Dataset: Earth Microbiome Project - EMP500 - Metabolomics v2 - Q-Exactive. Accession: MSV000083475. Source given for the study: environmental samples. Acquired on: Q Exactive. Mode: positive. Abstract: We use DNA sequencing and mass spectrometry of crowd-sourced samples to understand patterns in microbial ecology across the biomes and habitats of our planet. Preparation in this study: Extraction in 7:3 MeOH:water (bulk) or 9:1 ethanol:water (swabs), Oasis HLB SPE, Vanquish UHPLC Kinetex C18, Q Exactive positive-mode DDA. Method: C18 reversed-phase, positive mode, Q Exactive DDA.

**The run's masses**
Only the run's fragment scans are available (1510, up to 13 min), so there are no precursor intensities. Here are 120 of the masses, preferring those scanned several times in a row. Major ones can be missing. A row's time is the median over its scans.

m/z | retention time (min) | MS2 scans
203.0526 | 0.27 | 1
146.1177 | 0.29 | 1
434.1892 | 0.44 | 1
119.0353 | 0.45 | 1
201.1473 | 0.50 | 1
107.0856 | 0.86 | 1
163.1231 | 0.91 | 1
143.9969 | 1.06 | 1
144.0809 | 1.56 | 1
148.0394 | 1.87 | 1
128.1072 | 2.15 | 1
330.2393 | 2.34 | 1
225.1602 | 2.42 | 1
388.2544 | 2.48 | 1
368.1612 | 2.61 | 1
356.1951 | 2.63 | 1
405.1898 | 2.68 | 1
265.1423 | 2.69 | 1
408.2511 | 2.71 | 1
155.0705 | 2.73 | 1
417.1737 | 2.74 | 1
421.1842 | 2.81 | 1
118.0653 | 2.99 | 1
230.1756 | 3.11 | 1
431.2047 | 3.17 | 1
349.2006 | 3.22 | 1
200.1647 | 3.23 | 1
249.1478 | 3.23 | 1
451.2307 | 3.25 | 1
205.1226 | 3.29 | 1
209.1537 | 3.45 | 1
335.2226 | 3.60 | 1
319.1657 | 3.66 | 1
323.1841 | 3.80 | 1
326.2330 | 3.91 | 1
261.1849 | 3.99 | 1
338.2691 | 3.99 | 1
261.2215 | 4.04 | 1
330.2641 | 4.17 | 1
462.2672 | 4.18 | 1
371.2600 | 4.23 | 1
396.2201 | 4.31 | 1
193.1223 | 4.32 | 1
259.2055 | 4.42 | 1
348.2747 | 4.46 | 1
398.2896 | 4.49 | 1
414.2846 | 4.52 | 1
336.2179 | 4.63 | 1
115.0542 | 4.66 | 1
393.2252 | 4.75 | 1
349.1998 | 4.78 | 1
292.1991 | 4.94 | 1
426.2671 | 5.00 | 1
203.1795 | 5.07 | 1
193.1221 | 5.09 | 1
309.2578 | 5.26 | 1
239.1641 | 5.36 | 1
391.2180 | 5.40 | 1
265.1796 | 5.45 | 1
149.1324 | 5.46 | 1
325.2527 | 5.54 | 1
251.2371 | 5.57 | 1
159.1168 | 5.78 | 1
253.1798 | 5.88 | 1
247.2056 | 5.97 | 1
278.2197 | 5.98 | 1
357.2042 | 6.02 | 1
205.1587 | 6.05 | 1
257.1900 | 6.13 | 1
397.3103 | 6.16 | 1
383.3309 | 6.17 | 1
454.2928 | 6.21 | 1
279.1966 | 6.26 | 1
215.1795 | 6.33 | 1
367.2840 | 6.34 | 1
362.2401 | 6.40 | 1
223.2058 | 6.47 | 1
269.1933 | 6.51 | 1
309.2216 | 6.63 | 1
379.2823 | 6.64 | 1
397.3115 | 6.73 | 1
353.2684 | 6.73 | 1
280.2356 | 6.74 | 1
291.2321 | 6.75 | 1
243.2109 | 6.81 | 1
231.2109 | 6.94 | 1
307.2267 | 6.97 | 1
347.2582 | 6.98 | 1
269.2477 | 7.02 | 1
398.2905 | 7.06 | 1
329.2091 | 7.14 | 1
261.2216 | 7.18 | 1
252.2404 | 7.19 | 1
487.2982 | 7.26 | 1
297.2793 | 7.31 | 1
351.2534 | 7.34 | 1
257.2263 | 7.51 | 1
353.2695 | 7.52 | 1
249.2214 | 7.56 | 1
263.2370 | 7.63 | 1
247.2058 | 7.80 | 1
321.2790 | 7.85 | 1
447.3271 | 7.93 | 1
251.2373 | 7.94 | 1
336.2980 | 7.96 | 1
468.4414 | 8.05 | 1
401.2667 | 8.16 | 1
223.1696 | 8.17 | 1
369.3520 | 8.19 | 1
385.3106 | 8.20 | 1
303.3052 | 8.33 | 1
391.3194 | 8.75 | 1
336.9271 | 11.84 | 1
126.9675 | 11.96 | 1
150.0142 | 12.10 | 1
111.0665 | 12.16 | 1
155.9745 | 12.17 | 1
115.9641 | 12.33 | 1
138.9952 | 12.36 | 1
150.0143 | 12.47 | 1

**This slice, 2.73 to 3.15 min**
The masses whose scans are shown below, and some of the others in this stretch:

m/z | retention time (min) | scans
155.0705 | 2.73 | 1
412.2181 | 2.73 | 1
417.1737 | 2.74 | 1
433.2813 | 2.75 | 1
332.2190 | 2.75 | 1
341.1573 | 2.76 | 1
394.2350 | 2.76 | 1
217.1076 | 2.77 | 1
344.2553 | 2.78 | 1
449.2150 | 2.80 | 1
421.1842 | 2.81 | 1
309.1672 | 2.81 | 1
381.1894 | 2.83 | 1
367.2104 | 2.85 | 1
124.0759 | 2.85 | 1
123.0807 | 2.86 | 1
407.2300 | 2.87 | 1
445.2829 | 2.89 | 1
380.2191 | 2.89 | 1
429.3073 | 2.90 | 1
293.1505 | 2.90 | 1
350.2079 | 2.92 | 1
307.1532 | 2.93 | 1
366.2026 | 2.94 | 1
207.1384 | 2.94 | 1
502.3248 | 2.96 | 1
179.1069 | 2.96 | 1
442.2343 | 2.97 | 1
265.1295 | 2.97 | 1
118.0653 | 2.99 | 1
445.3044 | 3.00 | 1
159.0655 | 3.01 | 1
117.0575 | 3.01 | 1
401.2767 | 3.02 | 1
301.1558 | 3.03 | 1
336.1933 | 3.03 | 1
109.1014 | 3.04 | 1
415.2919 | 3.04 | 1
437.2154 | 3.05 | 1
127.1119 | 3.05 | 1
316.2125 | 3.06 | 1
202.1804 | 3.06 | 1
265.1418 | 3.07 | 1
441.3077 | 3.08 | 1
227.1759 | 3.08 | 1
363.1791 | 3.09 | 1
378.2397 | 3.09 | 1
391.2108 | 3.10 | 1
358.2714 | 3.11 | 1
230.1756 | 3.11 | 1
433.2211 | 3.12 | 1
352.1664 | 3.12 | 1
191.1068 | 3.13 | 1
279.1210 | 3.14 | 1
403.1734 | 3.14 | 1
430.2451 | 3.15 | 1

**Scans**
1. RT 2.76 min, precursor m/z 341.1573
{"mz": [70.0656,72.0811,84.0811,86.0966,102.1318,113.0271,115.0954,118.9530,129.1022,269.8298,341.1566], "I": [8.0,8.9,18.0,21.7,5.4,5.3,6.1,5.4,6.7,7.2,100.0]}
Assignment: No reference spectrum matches. No confident formula. Low-mass fragments fit 129.1022 C6H13N2O+, 86.0966 C5H12N+, 84.0811 C5H10N+, 72.0811 C4H10N+, 70.0656 C4H8N+. Possible markers: 86.0966 (leucine or isoleucine immonium), 84.0811 (lysine or pipecolate immonium), 70.0656 (proline immonium).

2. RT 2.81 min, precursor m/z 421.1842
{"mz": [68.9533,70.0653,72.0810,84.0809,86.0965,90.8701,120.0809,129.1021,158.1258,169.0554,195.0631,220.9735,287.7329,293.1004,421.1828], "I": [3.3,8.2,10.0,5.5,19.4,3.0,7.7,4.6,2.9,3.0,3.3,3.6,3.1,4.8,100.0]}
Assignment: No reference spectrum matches. No confident formula. Low-mass fragments fit 129.1021 C6H13N2O+, 120.0809 C8H10N+, 86.0965 C5H12N+, 84.0809 C5H10N+, 72.0810 C4H10N+, 70.0653 C4H8N+. Possible markers: 120.0809 (phenylalanine immonium), 86.0965 (leucine or isoleucine immonium), 84.0809 (lysine or pipecolate immonium).

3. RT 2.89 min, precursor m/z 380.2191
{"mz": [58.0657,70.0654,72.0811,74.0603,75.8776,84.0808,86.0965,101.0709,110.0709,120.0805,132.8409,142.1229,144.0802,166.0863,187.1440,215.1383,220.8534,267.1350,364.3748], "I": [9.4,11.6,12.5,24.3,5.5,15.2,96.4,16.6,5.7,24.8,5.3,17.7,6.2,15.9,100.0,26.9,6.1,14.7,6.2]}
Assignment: [M+H]+ of C19H29N3O5; a weak lead is Thr-Ile-Phe, CCC(C)C(NC(=O)C(N)C(C)O)C(=O)NC(Cc1ccccc1)C(=O)O or something close to it. (p = 0.53).
Peak formulas, by exact mass: m/z 267.1350 C13H19N2O4+ | m/z 215.1383 C10H19N2O3+ | m/z 187.1440 C9H19N2O2+ | m/z 166.0863 C9H12NO2+ | m/z 144.0802 C10H10N+ | m/z 142.1229 C8H16NO+ | m/z 120.0805 C8H10N+ | m/z 110.0709 C5H8N3+ | m/z 101.0709 C4H9N2O+ | m/z 86.0965 C5H12N+ | m/z 84.0808 C5H10N+ | m/z 74.0603 C3H8NO+ | m/z 72.0811 C4H10N+ | m/z 70.0654 C4H8N+ | m/z 58.0657 C3H8N+
Candidates for C19H29N3O5 [M+H]+, with the chance of each: Thr-Ile-Phe, CCC(C)C(NC(=O)C(N)C(C)O)C(=O)NC(Cc1ccccc1)C(=O)O, p=0.38 | Thr-Leu-Phe, CC(C)CC(NC(=O)C(N)C(C)O)C(=O)NC(Cc1ccccc1)C(=O)O, p=0.07 | none of these, p=0.55

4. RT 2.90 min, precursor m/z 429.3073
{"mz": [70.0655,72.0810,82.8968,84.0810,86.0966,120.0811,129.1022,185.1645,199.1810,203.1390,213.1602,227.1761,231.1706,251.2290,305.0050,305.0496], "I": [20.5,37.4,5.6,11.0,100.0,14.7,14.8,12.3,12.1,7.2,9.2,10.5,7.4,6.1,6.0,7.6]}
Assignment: Ion C21H41N4O5+, likely [M+H]+ of C21H40N4O5; structure open. (p = 0.89).
Peak formulas, by exact mass: m/z 231.1706 C11H23N2O3+ | m/z 227.1761 C12H23N2O2+ | m/z 213.1602 C11H21N2O2+ | m/z 203.1390 C9H19N2O3+ | m/z 199.1810 C11H23N2O+ | m/z 185.1645 C10H21N2O+ | m/z 129.1022 C6H13N2O+ | m/z 120.0811 C8H10N+ | m/z 86.0966 C5H12N+ | m/z 84.0810 C5H10N+ | m/z 72.0810 C4H10N+ | m/z 70.0655 C4H8N+

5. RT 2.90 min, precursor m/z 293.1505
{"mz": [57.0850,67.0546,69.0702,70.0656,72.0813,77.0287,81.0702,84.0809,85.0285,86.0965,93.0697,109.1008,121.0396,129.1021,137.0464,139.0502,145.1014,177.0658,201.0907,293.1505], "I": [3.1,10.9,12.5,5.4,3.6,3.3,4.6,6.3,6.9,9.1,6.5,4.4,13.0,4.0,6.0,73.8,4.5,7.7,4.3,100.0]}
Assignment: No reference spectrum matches. Ranked ion formulas (unconfirmed): C15H21N2O4+ 0.44. Low-mass fragments fit 139.0502 C6H7N2O2+, 129.1021 C6H13N2O+, 109.1008 C8H13+, 93.0697 C7H9+, 86.0965 C5H12N+, 85.0285 C4H5O2+, 84.0809 C5H10N+, 81.0702 C6H9+, 70.0656 C4H8N+, 69.0702 C5H9+, 67.0546 C5H7+.

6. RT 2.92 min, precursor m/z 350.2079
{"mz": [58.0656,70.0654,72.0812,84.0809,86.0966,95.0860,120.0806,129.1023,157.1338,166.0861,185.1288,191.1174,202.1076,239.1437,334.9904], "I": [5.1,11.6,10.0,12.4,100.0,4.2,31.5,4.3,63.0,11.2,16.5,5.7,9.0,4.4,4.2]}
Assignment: Ion C18H28N3O4+, likely [M+H]+ of C18H27N3O4; structure open. (p = 0.98).
Peak formulas, by exact mass: m/z 239.1437 C17H19O+ | m/z 202.1076 C9H16NO4+ | m/z 191.1174 C11H15N2O+ | m/z 185.1288 C9H17N2O2+ | m/z 166.0861 C9H12NO2+ | m/z 157.1338 C8H17N2O+ | m/z 129.1023 C6H13N2O+ | m/z 120.0806 C8H10N+ | m/z 95.0860 C7H11+ | m/z 86.0966 C5H12N+ | m/z 84.0809 C5H10N+ | m/z 72.0812 C4H10N+ | m/z 70.0654 C4H8N+ | m/z 58.0656 C3H8N+
Candidates for C18H27N3O4 [M+H]+, with the chance of each: Ala-Ile-Phe, CCC(C)C(NC(=O)C(C)N)C(=O)NC(Cc1ccccc1)C(=O)O, p=0.08 | Leu-Ala-Phe, CC(C)CC(N)C(=O)NC(C)C(=O)NC(Cc1ccccc1)C(=O)O, p=0.05 | none of these, p=0.87

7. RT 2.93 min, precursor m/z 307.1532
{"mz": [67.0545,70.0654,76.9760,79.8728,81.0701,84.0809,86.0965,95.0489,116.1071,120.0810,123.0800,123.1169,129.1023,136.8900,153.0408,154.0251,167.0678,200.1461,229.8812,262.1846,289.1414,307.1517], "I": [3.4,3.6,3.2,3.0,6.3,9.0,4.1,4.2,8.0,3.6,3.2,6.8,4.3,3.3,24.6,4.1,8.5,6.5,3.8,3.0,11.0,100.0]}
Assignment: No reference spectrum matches. No confident formula. Low-mass fragments fit 129.1023 C6H13N2O+, 123.1169 C9H15+, 120.0810 C8H10N+, 116.1071 C6H14NO+, 86.0965 C5H12N+, 84.0809 C5H10N+, 81.0701 C6H9+, 70.0654 C4H8N+, 67.0545 C5H7+. Possible markers: 86.0965 (leucine or isoleucine immonium), 84.0809 (lysine or pipecolate immonium).

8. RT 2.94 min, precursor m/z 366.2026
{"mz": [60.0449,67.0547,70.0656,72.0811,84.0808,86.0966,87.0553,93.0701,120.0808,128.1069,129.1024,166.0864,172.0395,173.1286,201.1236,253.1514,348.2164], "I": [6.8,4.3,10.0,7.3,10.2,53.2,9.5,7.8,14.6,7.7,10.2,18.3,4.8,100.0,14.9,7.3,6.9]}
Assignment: [M+H]+ of C18H27N3O5; a weak lead is Ser-Leu-Phe, CC(C)CC(NC(=O)C(N)CO)C(=O)NC(Cc1ccccc1)C(=O)O or something close to it. (p = 0.53).
Peak formulas, by exact mass: m/z 201.1236 C9H17N2O3+ | m/z 173.1286 C8H17N2O2+ | m/z 172.0395 C10H6NO2+ | m/z 166.0864 C9H12NO2+ | m/z 129.1024 C6H13N2O+ | m/z 128.1069 C7H14NO+ | m/z 120.0808 C8H10N+ | m/z 93.0701 C7H9+ | m/z 87.0553 C3H7N2O+ | m/z 86.0966 C5H12N+ | m/z 84.0808 C5H10N+ | m/z 72.0811 C4H10N+ | m/z 70.0656 C4H8N+ | m/z 67.0547 C5H7+ | m/z 60.0449 C2H6NO+
Candidates for C18H27N3O5 [M+H]+, with the chance of each: Ser-Leu-Phe, CC(C)CC(NC(=O)C(N)CO)C(=O)NC(Cc1ccccc1)C(=O)O, p=0.26 | Ser-Ile-Phe, CCC(C)C(NC(=O)C(N)CO)C(=O)NC(Cc1ccccc1)C(=O)O, p=0.07 | none of these, p=0.67

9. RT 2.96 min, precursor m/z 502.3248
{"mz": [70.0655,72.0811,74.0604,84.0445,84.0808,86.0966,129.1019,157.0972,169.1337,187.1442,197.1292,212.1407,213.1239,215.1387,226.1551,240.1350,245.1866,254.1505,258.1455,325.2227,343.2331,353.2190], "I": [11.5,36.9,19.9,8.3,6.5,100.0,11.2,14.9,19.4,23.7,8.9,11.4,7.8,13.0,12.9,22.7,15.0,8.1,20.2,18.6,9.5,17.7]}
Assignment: Ion C23H44N5O7+, likely [M+H]+ of C23H43N5O7; structure open. (p = 0.99).
Peak formulas, by exact mass: m/z 353.2190 C17H29N4O4+ | m/z 343.2331 C16H31N4O4+ | m/z 258.1455 C11H20N3O4+ | m/z 254.1505 C12H20N3O3+ | m/z 245.1866 C12H25N2O3+ | m/z 240.1350 C11H18N3O3+ | m/z 226.1551 C11H20N3O2+ | m/z 215.1387 C10H19N2O3+ | m/z 213.1239 C10H17N2O3+ | m/z 197.1292 C10H17N2O2+ | m/z 187.1442 C9H19N2O2+ | m/z 169.1337 C9H17N2O+ | m/z 157.0972 C7H13N2O2+ | m/z 129.1019 C6H13N2O+ | m/z 86.0966 C5H12N+ | m/z 84.0808 C5H10N+ | m/z 84.0445 C4H6NO+ | m/z 74.0604 C3H8NO+ | m/z 72.0811 C4H10N+ | m/z 70.0655 C4H8N+

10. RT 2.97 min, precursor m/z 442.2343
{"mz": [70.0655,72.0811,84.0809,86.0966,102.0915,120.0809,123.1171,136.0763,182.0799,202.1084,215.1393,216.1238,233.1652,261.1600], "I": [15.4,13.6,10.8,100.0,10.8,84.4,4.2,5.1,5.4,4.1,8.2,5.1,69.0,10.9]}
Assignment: Ion C24H32N3O5+, likely [M+H]+ of C24H31N3O5; structure open. (p = 0.99).
Peak formulas, by exact mass: m/z 261.1600 C15H21N2O2+ | m/z 233.1652 C14H21N2O+ | m/z 216.1238 C10H18NO4+ | m/z 215.1393 C10H19N2O3+ | m/z 202.1084 C9H16NO4+ | m/z 136.0763 C8H10NO+ | m/z 123.1171 C9H15+ | m/z 120.0809 C8H10N+ | m/z 102.0915 C5H12NO+ | m/z 86.0966 C5H12N+ | m/z 84.0809 C5H10N+ | m/z 72.0811 C4H10N+ | m/z 70.0655 C4H8N+
Candidates for C24H31N3O5 [M+H]+, with the chance of each: Ile-Phe-Tyr, CCC(C)C(N)C(=O)NC(Cc1ccccc1)C(=O)NC(Cc1ccc(O)cc1)C(=O)O, p=0.20 | none of these, p=0.80

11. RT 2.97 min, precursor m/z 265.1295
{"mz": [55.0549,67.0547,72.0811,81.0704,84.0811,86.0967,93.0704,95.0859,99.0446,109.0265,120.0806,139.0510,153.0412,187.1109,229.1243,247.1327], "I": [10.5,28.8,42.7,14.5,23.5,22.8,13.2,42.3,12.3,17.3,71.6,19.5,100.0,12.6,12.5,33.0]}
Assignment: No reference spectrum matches. Ranked ion formulas (unconfirmed): C12H17N4O3+ 0.88. If C12H17N4O3+: peaks explained: 153.0412 C5H5N4O2+, 139.0510 C6H7N2O2+, 120.0806 C8H10N+, 99.0446 C5H7O2+, 95.0859 C7H11+, 93.0704 C7H9+, 86.0967 C5H12N+, 84.0811 C5H10N+, 81.0704 C6H9+, 72.0811 C4H10N+, 67.0547 C5H7+, 55.0549 C4H7+.

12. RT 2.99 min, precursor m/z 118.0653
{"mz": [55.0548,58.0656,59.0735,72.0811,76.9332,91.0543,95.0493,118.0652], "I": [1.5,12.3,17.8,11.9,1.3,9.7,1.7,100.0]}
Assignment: The ion is C8H8N+. This scan alone may not settle the call.

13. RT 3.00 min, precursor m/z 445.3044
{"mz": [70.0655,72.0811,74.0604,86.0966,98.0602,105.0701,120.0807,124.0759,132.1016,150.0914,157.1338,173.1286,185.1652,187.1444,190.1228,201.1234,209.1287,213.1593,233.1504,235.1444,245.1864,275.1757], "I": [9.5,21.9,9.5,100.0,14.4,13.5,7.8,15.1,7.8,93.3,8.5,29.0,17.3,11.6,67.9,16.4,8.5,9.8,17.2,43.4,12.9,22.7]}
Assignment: Ion C21H41N4O6+, likely [M+H]+ of C21H40N4O6; structure open. This scan alone may not settle the call. (p = 0.84).
Peak formulas, by exact mass: m/z 245.1864 C12H25N2O3+ | m/z 235.1444 C13H19N2O2+ | m/z 233.1504 C10H21N2O4+ | m/z 213.1593 C11H21N2O2+ | m/z 209.1287 C11H17N2O2+ | m/z 201.1234 C9H17N2O3+ | m/z 190.1228 C12H16NO+ | m/z 187.1444 C9H19N2O2+ | m/z 185.1652 C10H21N2O+ | m/z 173.1286 C8H17N2O2+ | m/z 157.1338 C8H17N2O+ | m/z 150.0914 C9H12NO+ | m/z 132.1016 C6H14NO2+ | m/z 124.0759 C7H10NO+ | m/z 120.0807 C8H10N+ | m/z 105.0701 C8H9+ | m/z 98.0602 C5H8NO+ | m/z 86.0966 C5H12N+ | m/z 74.0604 C3H8NO+ | m/z 72.0811 C4H10N+ | m/z 70.0655 C4H8N+

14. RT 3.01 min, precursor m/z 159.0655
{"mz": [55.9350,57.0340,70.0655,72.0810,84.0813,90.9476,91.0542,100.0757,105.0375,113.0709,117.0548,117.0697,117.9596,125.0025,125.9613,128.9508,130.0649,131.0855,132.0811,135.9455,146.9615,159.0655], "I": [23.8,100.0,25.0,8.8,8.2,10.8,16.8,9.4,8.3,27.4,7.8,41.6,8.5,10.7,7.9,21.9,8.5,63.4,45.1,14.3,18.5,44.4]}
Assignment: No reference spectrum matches. No confident formula. Low-mass fragments fit 117.0548 C5H9O3+, 113.0709 C5H9N2O+, 91.0542 C7H7+, 57.0340 C3H5O+. Possible markers: 91.0542 (benzyl or tropylium).

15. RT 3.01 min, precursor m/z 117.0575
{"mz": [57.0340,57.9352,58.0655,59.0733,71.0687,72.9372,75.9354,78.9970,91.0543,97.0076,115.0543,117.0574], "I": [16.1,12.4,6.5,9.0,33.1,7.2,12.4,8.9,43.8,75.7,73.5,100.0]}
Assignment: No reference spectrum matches. No confident formula.

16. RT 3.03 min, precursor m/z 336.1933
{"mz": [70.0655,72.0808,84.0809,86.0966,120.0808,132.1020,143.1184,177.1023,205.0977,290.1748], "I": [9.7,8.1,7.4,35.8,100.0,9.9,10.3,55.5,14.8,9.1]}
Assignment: [M+H]+ of C17H25N3O4; a weak lead is Gly-Leu-Phe, CC(C)CC(NC(=O)CN)C(=O)NC(Cc1ccccc1)C(=O)O or something close to it. (p = 0.51).
Peak formulas, by exact mass: m/z 205.0977 C11H13N2O2+ | m/z 177.1023 C10H13N2O+ | m/z 143.1184 C7H15N2O+ | m/z 132.1020 C6H14NO2+ | m/z 120.0808 C8H10N+ | m/z 86.0966 C5H12N+ | m/z 84.0809 C5H10N+ | m/z 72.0808 C4H10N+ | m/z 70.0655 C4H8N+
Candidates for C17H25N3O4 [M+H]+, with the chance of each: Gly-Leu-Phe, CC(C)CC(NC(=O)CN)C(=O)NC(Cc1ccccc1)C(=O)O, p=0.21 | Gly-Phe-Leu, CC(C)CC(NC(=O)C(Cc1ccccc1)NC(=O)CN)C(=O)O, p=0.05 | Gly-Phe-Ile, CCC(C)C(NC(=O)C(Cc1ccccc1)NC(=O)CN)C(=O)O, p=0.05 | Gly-Ile-Phe, CCC(C)C(NC(=O)CN)C(=O)NC(Cc1ccccc1)C(=O)O, p=0.05 | none of these, p=0.64

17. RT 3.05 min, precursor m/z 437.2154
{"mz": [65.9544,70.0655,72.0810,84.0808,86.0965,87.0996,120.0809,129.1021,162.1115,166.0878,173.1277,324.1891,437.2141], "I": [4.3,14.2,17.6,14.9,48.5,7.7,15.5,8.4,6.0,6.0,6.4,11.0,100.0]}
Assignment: Tentative composition C22H30N4NaO4+. This ion alone may not settle the call. (p = 0.67).
Peak formulas, by exact mass: m/z 437.2141 C22H30N4NaO4+ precursor | m/z 173.1277 C8H17N2O2+ | m/z 129.1021 C6H13N2O+ | m/z 120.0809 C8H10N+ | m/z 86.0965 C5H12N+ | m/z 84.0808 C5H10N+ | m/z 72.0810 C4H10N+ | m/z 70.0655 C4H8N+

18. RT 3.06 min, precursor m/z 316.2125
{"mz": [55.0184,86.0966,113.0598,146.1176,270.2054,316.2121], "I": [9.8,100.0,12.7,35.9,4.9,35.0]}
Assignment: Ion C16H30NO5+, likely [M+H]+ of C16H29NO5; structure open. This scan alone may not settle the call. (p = 0.80).
Peak formulas, by exact mass: m/z 316.2121 C16H30NO5+ precursor | m/z 270.2054 C15H28NO3+ loss of CH2O2 | m/z 146.1176 C7H16NO2+ | m/z 113.0598 C6H9O2+ | m/z 86.0966 C5H12N+ | m/z 55.0184 C3H3O+
Candidates for C16H29NO5 [M+H]+, with the chance of each: CC(C)CC(NC(=O)CCCCCCCCC(=O)O)C(=O)O (in silico), p=0.08 | CCC(C)C(NC(=O)CCCCCCCCC(=O)O)C(=O)O (in silico), p=0.04 | none of these, p=0.88

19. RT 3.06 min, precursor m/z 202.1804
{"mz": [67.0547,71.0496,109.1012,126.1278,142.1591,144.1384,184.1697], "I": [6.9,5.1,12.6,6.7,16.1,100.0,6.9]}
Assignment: Ion C11H24NO2+, likely [M+H]+ of C11H23NO2; structure open. (p = 0.96).
Peak formulas, by exact mass: m/z 184.1697 C11H22NO+ loss of H2O | m/z 144.1384 C8H18NO+ loss of C3H6O | m/z 142.1591 C9H20N+ loss of C2H4O2 | m/z 126.1278 C8H16N+ loss of C3H8O2 | m/z 109.1012 C8H13+ | m/z 71.0496 C4H7O+ | m/z 67.0547 C5H7+

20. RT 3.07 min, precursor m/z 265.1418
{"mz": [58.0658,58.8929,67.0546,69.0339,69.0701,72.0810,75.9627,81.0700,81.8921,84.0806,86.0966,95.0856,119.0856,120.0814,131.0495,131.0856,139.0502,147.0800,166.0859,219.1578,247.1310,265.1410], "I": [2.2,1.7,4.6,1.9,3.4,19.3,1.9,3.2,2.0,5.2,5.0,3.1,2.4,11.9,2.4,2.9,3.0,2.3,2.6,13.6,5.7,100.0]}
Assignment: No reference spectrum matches. No confident formula. Losses from the precursor: H2O to 247.1310. Low-mass fragments fit 120.0814 C8H10N+, 119.0856 C9H11+, 95.0856 C7H11+, 86.0966 C5H12N+, 84.0806 C5H10N+, 81.0700 C6H9+, 72.0810 C4H10N+, 69.0701 C5H9+, 69.0339 C4H5O+, 67.0546 C5H7+, 58.0658 C3H8N+. Possible markers: 120.0814 (phenylalanine immonium), 86.0966 (leucine or isoleucine immonium), 84.0806 (lysine or pipecolate immonium).

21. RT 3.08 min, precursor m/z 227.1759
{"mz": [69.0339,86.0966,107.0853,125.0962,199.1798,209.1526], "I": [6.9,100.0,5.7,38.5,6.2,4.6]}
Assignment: Tentatively Crotetamide, CC=CC(=O)N(CC)C(CC)C(=O)N(C)C (C12H22N2O2, [M+H]+). (p = 0.58).
Peak formulas, by exact mass: m/z 199.1798 C11H23N2O+ loss of CO | m/z 125.0962 C8H13O+ | m/z 107.0853 C8H11+ | m/z 86.0966 C5H12N+ | m/z 69.0339 C4H5O+
Candidates for C12H22N2O2 [M+H]+, with the chance of each: Crotetamide, CC=CC(=O)N(CC)C(CC)C(=O)N(C)C, p=0.58 | none of these, p=0.42

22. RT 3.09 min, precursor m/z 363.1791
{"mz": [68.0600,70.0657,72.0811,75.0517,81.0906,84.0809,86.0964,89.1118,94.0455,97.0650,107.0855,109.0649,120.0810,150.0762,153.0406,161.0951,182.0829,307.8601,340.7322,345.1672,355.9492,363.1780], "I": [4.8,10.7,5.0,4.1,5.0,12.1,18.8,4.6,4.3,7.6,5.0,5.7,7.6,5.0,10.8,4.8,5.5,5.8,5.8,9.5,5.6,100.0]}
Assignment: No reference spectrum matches. No confident formula. Low-mass fragments fit 150.0762 C5H12NO4+, 120.0810 C8H10N+, 109.0649 C7H9O+, 107.0855 C8H11+, 97.0650 C6H9O+, 86.0964 C5H12N+, 84.0809 C5H10N+, 72.0811 C4H10N+, 70.0657 C4H8N+. Possible markers: 120.0810 (phenylalanine immonium), 86.0964 (leucine or isoleucine immonium), 84.0809 (lysine or pipecolate immonium).

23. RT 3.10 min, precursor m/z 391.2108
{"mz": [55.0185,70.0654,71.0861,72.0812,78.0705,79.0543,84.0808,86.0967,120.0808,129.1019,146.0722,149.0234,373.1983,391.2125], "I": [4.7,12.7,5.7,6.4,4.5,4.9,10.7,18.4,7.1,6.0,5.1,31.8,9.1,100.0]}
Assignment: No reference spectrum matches. Ranked ion formulas (unconfirmed): C21H28N4NaO2+ 0.09. Low-mass fragments fit 120.0808 C8H10N+, 86.0967 C5H12N+, 84.0808 C5H10N+, 79.0543 C6H7+, 72.0812 C4H10N+, 71.0861 C5H11+, 70.0654 C4H8N+, 55.0185 C3H3O+. Possible markers: 120.0808 (phenylalanine immonium), 86.0967 (leucine or isoleucine immonium), 84.0808 (lysine or pipecolate immonium).

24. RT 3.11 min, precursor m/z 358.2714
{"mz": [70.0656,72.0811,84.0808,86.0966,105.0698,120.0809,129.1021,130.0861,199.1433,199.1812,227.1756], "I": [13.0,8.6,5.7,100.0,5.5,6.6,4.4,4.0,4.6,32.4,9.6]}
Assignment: Ion C18H36N3O4+, likely [M+H]+ of C18H35N3O4; structure open. (p = 0.95).
Peak formulas, by exact mass: m/z 227.1756 C12H23N2O2+ | m/z 199.1812 C11H23N2O+ | m/z 199.1433 C10H19N2O2+ | m/z 130.0861 C6H12NO2+ | m/z 129.1021 C6H13N2O+ | m/z 120.0809 C8H10N+ | m/z 105.0698 C8H9+ | m/z 86.0966 C5H12N+ | m/z 84.0808 C5H10N+ | m/z 72.0811 C4H10N+ | m/z 70.0656 C4H8N+
Candidates for C18H35N3O4 [M+H]+, with the chance of each: Leu-leu-leu, CC(C)CC(N)C(=O)NC(CC(C)C)C(=O)NC(CC(C)C)C(=O)O, p=0.15 | Ile-Ile-Ile, CCC(C)C(N)C(=O)NC(C(=O)NC(C(=O)O)C(C)CC)C(C)CC, p=0.04 | none of these, p=0.81

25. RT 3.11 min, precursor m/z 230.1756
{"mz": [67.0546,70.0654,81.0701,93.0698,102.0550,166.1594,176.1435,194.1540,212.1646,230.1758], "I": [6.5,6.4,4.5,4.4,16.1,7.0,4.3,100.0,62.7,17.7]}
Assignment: Ion C12H24NO3+, likely [M+H]+ of C12H23NO3; structure open. (p = 0.74).
Peak formulas, by exact mass: m/z 230.1758 C12H24NO3+ precursor | m/z 212.1646 C12H22NO2+ loss of H2O | m/z 194.1540 C12H20NO+ loss of 2 H2O | m/z 176.1435 C12H18N+ loss of 3 H2O | m/z 166.1594 C11H20N+ loss of CH2O2 + H2O | m/z 102.0550 C4H8NO2+ | m/z 93.0698 C7H9+ | m/z 81.0701 C6H9+ | m/z 70.0654 C4H8N+ | m/z 67.0546 C5H7+

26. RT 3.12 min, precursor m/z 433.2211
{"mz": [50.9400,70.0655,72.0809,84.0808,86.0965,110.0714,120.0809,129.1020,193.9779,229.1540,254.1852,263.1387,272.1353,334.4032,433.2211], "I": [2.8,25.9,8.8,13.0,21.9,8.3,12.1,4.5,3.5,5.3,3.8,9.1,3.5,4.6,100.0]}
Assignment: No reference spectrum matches. No confident formula. Low-mass fragments fit 120.0809 C8H10N+, 110.0714 C5H8N3+, 86.0965 C5H12N+, 84.0808 C5H10N+, 72.0809 C4H10N+, 70.0655 C4H8N+. Possible markers: 120.0809 (phenylalanine immonium), 110.0714 (histidine immonium), 86.0965 (leucine or isoleucine immonium).

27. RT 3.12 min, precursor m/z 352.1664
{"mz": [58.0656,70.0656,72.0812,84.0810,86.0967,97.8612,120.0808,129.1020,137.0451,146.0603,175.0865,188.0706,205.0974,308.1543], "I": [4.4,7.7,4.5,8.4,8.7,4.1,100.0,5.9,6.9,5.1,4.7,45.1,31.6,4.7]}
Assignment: H-phe-trp-oh, C20H21N3O3, [M+H]+, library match (level 2). SMILES c1ccccc1CC(N)C(=O)NC(Cc1c[nH]c2ccccc12)C(=O)O Regioisomers cannot be ruled out by MS2.
Peak formulas, by exact mass: m/z 205.0974 C11H13N2O2+ (piece *NC(Cc1c[nH]c2ccccc12)C(=O)O) | m/z 188.0706 C11H10NO2+ (piece *C(Cc1c[nH]c2ccccc12)C(=O)O) | m/z 175.0865 C10H11N2O+ | m/z 146.0603 C9H8NO+ | m/z 129.1020 C6H13N2O+ | m/z 120.0808 C8H10N+ phenylalanine immonium | m/z 86.0967 C5H12N+ | m/z 84.0810 C5H10N+ | m/z 72.0812 C4H10N+ | m/z 70.0656 C4H8N+

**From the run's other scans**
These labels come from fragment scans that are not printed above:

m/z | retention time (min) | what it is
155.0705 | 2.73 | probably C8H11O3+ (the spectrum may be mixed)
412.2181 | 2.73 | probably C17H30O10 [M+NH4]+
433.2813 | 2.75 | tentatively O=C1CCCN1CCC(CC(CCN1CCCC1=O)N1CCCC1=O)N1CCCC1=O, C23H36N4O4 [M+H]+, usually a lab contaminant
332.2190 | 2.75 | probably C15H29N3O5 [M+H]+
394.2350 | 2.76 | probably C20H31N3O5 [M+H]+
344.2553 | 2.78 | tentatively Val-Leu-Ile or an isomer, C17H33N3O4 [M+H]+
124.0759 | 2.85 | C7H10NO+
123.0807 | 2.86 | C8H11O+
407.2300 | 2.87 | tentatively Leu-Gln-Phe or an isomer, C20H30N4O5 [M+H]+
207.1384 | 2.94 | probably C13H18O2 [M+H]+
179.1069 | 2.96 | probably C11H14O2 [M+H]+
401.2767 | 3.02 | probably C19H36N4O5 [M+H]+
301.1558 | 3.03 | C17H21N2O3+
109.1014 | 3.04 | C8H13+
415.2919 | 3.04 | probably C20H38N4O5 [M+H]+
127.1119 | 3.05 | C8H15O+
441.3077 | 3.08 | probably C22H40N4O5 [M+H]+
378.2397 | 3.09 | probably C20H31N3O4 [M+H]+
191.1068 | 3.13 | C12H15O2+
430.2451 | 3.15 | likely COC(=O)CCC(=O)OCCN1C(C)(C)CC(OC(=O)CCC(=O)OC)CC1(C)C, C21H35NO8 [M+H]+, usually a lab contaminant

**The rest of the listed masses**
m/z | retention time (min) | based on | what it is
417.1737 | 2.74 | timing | probably [M+Na]+ of the molecule that gives 412.2181 (C17H30O10)
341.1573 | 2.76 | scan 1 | unassigned
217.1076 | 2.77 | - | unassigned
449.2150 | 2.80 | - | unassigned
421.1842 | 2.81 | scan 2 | unassigned
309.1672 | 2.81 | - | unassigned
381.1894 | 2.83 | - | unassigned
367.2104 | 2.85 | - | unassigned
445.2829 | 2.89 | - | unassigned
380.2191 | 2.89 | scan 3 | tentatively Thr-Ile-Phe or an isomer, C19H29N3O5 [M+H]+
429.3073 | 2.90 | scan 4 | probably C21H40N4O5 [M+H]+
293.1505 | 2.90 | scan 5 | unassigned
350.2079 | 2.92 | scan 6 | probably C18H27N3O4 [M+H]+
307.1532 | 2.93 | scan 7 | unassigned
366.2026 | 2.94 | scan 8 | tentatively Ser-Leu-Phe or an isomer, C18H27N3O5 [M+H]+
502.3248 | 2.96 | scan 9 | probably C23H43N5O7 [M+H]+
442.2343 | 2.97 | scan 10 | probably C24H31N3O5 [M+H]+
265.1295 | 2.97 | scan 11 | unassigned
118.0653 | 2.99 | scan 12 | probably C8H8N+
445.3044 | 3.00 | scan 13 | probably C21H40N4O6 [M+H]+
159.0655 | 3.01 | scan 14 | unassigned
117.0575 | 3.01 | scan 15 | unassigned
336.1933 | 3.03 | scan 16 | tentatively Gly-Leu-Phe or an isomer, C17H25N3O4 [M+H]+
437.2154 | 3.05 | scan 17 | tentatively C22H30N4NaO4+
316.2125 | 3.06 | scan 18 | probably C16H29NO5 [M+H]+
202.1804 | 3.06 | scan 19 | probably C11H23NO2 [M+H]+
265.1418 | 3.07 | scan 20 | unassigned
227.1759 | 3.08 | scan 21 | tentatively Crotetamide, C12H22N2O2 [M+H]+
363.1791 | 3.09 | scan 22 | unassigned
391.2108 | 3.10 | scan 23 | unassigned
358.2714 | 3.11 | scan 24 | probably C18H35N3O4 [M+H]+
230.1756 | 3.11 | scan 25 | probably C12H23NO3 [M+H]+
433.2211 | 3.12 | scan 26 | unassigned
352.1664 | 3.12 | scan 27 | putatively H-phe-trp-oh, C20H21N3O3 [M+H]+
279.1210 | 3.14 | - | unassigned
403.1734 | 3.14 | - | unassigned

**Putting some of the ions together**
- At 2.73 min, 2 masses probably come from one molecule, C17H30O10: 412.2181 [M+NH4]+ and 417.1737 [M+Na]+.